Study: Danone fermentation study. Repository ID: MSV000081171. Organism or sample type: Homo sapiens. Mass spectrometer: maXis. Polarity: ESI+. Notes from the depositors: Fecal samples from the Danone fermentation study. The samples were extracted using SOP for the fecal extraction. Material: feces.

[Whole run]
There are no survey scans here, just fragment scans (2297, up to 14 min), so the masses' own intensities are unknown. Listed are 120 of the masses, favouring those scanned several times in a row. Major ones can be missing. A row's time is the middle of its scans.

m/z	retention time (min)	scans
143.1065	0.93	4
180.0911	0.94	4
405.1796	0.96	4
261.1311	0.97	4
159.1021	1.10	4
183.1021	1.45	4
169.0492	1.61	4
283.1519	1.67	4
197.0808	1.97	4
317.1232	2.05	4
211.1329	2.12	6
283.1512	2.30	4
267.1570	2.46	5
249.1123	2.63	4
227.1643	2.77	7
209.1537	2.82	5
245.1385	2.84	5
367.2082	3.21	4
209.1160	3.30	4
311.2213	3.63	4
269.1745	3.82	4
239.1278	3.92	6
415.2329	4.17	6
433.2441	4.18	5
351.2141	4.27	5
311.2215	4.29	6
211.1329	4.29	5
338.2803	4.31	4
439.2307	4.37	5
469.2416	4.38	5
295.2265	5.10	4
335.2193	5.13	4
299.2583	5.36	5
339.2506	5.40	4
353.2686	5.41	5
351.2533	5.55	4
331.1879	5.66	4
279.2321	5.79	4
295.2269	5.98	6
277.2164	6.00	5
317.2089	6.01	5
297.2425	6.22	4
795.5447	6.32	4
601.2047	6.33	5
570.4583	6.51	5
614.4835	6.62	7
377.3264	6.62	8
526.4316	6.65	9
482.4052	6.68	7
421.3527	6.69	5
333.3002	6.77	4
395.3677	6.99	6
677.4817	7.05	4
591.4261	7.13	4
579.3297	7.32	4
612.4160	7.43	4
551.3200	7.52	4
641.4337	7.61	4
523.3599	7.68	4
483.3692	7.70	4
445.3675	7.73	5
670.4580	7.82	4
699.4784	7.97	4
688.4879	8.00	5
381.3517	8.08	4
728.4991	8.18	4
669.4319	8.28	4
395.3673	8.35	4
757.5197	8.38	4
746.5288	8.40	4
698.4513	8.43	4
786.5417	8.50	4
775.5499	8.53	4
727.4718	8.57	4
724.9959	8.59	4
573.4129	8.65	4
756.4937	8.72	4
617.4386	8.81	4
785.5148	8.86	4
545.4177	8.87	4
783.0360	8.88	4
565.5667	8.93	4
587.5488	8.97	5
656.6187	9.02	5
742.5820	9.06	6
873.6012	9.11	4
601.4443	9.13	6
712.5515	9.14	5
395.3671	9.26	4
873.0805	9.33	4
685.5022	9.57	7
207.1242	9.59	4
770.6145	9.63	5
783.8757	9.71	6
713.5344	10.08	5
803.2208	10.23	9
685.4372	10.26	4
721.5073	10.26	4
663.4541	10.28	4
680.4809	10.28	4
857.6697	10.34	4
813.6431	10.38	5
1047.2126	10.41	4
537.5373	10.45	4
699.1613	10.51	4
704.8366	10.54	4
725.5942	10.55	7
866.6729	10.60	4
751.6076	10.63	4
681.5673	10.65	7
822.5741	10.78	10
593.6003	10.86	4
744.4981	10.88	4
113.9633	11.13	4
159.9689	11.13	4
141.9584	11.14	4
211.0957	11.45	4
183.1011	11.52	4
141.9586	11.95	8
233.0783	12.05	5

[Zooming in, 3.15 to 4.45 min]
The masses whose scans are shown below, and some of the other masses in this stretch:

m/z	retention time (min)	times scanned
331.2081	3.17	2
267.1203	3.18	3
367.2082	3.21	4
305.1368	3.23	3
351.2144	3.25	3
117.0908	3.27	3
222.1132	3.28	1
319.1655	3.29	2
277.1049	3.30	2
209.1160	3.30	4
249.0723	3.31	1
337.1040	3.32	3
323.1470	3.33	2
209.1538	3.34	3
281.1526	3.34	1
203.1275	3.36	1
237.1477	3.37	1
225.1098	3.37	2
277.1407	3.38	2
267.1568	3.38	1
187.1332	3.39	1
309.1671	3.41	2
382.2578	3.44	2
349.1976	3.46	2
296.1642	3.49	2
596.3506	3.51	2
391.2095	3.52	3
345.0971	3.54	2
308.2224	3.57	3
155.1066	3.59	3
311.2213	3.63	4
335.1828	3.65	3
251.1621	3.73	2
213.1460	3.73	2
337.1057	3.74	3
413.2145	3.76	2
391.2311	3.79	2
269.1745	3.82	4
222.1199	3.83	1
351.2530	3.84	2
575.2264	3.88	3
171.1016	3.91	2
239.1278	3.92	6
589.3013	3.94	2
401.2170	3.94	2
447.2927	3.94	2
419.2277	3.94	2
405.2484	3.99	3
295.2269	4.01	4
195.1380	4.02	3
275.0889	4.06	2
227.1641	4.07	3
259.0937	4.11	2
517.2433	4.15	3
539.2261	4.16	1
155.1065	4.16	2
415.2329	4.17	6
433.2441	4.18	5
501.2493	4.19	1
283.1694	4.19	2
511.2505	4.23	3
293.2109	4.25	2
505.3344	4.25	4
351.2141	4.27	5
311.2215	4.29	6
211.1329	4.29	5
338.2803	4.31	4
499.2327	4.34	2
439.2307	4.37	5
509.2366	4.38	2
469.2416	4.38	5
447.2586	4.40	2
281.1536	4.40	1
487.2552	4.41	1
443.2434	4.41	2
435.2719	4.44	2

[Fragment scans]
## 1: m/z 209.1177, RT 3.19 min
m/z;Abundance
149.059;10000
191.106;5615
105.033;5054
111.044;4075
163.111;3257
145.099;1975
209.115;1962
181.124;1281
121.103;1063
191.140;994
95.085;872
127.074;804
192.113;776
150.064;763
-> Likely formula C12H16O3 ([M+H]+, ion C12H17O3+). A better scan would help confirm this. (p = 0.88).
Peak assignments:
- 95.085 C7H11+
- 105.033 C7H5O+
- 111.044 C6H7O2+ (C6H10O lost)
- 149.059 C9H9O2+ (C3H8O lost)
- 163.111 C11H15O+ (CH2O2 lost)
- 191.106 C12H15O2+ (H2O lost)
- 209.115 C12H17O3+ precursor

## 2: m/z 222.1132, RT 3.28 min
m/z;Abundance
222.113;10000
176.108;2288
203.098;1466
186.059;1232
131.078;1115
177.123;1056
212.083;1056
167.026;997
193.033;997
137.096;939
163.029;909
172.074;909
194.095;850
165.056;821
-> Precursor loses CH2O2 to 176.108. Fragments with one fitting formula: 137.096 C9H13O+.

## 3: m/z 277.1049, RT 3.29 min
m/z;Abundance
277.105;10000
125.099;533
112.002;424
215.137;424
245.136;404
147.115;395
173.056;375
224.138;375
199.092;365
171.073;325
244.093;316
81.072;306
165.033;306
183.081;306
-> The ion is C13H18NaO5+. This ion alone may not settle the call.

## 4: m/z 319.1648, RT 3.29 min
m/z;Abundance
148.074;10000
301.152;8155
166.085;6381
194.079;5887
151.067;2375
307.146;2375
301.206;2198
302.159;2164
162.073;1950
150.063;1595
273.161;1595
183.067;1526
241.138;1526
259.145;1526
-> Best ion formula, uncertain: C17H23N2O4+.

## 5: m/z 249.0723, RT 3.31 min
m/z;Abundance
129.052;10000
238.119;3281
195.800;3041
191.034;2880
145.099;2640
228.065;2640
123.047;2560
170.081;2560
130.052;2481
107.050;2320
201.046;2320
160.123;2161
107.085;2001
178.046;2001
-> Fragments with one fitting formula: 170.081 C8H12NO3+, 107.085 C8H11+.

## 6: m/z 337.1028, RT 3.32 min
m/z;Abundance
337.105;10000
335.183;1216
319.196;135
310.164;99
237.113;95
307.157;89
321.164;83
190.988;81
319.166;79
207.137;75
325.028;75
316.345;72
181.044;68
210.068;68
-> Best ion formula, uncertain: C18H18NaO5+. A better scan would help confirm this.

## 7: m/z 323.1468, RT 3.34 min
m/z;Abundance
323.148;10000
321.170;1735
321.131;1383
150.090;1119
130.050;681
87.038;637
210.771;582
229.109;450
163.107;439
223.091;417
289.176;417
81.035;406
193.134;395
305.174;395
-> Best ion formula, uncertain: C15H24NaO6+. This ion alone may not settle the call.

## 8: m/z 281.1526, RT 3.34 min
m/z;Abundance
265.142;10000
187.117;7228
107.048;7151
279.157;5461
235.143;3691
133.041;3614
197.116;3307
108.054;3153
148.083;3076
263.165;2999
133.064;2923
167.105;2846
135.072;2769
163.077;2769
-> The ion is C19H21O2+. A better scan would help confirm this.

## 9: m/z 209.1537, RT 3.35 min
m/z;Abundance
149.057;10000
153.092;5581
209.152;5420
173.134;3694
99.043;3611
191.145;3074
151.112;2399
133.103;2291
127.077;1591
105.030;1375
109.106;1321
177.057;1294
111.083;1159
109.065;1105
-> The ion is C13H21O2+.

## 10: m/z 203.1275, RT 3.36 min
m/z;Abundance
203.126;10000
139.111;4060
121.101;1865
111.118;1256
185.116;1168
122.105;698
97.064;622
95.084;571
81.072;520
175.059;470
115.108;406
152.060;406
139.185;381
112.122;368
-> Likely formula C10H18O4 ([M+H]+, ion C10H19O4+). A better scan would help confirm this. (p = 0.83).
Peak assignments:
- 97.064 C6H9O+
- 111.118 C8H15+ (C2H4O4 lost)
- 121.101 C9H13+
- 139.111 C9H15O+ (CH2O2 + H2O lost)
- 185.116 C10H17O3+ (H2O lost)
- 203.126 C10H19O4+ precursor

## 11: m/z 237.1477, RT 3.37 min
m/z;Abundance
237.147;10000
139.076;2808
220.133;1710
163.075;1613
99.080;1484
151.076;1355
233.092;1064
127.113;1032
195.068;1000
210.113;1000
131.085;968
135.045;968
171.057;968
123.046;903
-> Fragments with one fitting formula: 131.085 C10H11+, 99.080 C6H11O+.

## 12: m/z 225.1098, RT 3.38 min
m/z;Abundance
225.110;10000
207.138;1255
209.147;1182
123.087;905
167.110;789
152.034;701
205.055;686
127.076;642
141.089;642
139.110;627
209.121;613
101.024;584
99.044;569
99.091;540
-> Elutes with scan 10, and the two masses fit one molecule, C10H18O4, as [M+H]+ there and [M+Na]+ here. That would make the ion C10H18NaO4+.

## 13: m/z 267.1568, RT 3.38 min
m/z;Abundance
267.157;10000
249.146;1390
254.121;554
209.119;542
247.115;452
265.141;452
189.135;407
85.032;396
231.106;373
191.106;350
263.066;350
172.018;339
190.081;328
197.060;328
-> Best ion formula, uncertain: C13H24NaO4+. A better scan would help confirm this.

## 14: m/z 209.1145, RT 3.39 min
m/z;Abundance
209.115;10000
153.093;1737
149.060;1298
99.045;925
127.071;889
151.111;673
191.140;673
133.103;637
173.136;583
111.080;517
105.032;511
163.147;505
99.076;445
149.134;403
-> Best ion formula, uncertain: C10H18NaO3+. A better scan would help confirm this.

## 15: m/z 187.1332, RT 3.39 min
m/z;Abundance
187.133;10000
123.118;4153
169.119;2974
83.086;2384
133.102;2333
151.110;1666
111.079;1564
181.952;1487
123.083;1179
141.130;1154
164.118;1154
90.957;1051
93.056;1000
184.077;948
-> Best ion formula, uncertain: C10H19O3+.

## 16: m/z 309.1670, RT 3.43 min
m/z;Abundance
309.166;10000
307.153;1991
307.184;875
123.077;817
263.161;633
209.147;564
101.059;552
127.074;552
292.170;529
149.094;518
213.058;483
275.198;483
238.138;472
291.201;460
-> Best ion formula, uncertain: C15H26NaO5+.

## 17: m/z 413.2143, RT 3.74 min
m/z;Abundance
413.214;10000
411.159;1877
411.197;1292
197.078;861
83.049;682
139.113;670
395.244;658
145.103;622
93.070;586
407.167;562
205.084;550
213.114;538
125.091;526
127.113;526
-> Fragments with one fitting formula: 93.070 C7H9+.

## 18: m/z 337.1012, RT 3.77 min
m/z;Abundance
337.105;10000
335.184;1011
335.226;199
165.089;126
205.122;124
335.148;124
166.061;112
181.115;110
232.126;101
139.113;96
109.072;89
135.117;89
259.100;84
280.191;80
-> Fragments with one fitting formula: 135.117 C10H15+.

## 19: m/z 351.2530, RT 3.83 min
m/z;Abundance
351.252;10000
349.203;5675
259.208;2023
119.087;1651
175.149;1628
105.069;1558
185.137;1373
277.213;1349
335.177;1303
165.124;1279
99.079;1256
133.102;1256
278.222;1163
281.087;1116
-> Best ion formula, uncertain: C21H35O4+.

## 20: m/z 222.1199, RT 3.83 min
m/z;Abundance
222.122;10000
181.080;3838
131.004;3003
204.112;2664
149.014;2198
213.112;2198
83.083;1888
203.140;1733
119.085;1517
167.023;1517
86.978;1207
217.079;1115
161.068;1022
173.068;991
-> Unknown.

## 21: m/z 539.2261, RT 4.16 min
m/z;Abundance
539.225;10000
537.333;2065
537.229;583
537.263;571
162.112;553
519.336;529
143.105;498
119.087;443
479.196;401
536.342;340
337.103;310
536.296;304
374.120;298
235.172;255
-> Best ion formula, uncertain: C28H36NaO9+. A better scan would help confirm this.

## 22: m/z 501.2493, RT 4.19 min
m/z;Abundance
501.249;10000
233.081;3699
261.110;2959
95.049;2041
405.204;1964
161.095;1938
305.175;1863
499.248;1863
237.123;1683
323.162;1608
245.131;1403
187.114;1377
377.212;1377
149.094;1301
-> Best ion formula, uncertain: C28H37O8+. A better scan would help confirm this.

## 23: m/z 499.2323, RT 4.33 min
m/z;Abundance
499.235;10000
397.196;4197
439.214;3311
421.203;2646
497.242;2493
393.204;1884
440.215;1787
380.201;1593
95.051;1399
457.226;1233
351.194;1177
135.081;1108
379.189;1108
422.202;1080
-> The ion is C28H35O8+. A better scan would help confirm this.

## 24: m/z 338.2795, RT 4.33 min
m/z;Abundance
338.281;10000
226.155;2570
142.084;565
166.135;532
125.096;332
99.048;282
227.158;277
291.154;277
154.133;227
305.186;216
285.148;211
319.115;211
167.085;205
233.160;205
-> Best ion formula, uncertain: C19H36N3O2+. A better scan would help confirm this. (p = 0.73).
Peak assignments:
- 125.096 C8H13O+
- 166.135 C9H16N3+
- 167.085 C13H11+
- 226.155 C11H20N3O2+
- 338.281 C19H36N3O2+ precursor

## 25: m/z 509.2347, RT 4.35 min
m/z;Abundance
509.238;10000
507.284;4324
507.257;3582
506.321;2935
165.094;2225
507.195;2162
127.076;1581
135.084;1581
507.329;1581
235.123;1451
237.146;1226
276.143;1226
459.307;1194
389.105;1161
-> Unassigned.

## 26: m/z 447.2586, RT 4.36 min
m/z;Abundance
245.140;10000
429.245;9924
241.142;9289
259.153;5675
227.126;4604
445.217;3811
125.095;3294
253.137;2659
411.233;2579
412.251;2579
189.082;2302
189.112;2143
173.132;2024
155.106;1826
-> The ion is C22H39O9+. A better scan would help confirm this.

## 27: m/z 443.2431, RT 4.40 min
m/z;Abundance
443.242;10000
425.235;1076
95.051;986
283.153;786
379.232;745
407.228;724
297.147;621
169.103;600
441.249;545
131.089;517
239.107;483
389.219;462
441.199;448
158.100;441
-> Best ion formula, uncertain: C26H35O6+.

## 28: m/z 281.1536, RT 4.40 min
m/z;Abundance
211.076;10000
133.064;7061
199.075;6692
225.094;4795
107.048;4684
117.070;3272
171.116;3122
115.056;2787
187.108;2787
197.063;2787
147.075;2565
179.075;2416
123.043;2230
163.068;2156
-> Candidate ion formulas, none certain: C19H21O2+ 0.49. Fragments with one fitting formula: 171.116 C13H15+, 117.070 C9H9+.

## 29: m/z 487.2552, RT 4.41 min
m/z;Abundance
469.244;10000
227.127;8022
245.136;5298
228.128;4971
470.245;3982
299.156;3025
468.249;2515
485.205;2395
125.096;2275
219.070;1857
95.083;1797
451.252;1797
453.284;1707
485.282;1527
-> Best ion formula, uncertain: C25H35N4O6+.

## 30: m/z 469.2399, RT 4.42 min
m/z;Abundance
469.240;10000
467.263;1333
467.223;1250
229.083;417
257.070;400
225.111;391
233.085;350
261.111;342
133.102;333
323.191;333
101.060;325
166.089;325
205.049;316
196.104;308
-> Best ion formula, uncertain: C22H38NaO9+. This ion alone may not settle the call.

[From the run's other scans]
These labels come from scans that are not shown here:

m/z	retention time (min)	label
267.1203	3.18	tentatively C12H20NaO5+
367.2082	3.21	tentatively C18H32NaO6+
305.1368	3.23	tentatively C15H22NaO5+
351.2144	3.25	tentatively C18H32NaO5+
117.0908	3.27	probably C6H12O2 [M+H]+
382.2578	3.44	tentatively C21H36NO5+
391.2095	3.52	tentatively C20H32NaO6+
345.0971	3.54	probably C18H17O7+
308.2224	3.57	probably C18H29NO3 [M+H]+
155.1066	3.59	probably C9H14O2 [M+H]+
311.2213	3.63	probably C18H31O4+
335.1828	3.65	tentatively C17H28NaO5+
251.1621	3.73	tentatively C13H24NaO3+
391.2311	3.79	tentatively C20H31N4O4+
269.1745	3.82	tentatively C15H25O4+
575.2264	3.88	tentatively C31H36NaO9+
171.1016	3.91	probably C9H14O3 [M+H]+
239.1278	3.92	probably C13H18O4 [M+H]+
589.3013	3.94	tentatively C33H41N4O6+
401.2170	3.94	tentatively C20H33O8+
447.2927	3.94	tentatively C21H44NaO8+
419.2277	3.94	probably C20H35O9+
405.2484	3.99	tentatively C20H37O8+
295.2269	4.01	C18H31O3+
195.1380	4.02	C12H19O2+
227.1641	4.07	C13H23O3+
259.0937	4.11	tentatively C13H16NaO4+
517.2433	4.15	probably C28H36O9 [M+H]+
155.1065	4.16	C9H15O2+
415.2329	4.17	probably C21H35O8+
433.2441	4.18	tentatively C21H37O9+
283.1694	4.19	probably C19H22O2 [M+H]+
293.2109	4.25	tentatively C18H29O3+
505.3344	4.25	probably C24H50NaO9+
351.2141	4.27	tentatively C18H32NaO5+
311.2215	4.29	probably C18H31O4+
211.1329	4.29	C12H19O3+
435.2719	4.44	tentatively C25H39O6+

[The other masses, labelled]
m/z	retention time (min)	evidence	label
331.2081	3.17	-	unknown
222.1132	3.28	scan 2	unknown
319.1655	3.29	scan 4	tentatively C17H23N2O4+
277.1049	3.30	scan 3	probably C13H18NaO5+
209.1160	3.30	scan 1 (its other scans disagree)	probably C12H16O3 [M+H]+
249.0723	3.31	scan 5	unknown
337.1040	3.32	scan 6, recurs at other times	tentatively C18H18NaO5+ (perhaps background, or a peak's tail)
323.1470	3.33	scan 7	tentatively C15H24NaO6+
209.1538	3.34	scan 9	probably C13H21O2+
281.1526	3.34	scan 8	probably C19H21O2+
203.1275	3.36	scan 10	probably C10H18O4 [M+H]+
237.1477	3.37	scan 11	unknown
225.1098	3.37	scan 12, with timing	probably [M+Na]+ of the molecule that gives 203.1275 (C10H18O4)
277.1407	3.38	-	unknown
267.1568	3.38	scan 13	tentatively C13H24NaO4+
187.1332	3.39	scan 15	tentatively C10H19O3+
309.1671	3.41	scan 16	tentatively C15H26NaO5+
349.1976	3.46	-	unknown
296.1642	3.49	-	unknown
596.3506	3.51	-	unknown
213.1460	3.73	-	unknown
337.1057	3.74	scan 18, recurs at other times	unknown (perhaps background, or a peak's tail)
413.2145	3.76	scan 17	unknown
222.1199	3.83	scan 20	unknown
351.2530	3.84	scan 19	tentatively C21H35O4+
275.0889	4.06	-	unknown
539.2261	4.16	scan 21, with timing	probably [M+Na]+ of the molecule that gives 517.2433 (C28H36O9)
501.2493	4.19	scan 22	tentatively C28H37O8+
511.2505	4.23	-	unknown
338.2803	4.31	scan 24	tentatively C19H36N3O2+
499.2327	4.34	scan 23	probably C28H35O8+
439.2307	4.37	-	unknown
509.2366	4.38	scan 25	unknown
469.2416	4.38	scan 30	tentatively C22H38NaO9+
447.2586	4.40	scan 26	probably C22H39O9+
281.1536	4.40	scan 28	unknown
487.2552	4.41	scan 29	tentatively C25H35N4O6+
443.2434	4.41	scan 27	tentatively C26H35O6+

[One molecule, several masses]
- At 3.36 min, 2 masses probably come from one molecule, C10H18O4: 203.1275 [M+H]+ and 225.1098 [M+Na]+.
- At 4.15 min, 2 masses probably come from one molecule, C28H36O9: 517.2433 [M+H]+ and 539.2261 [M+Na]+.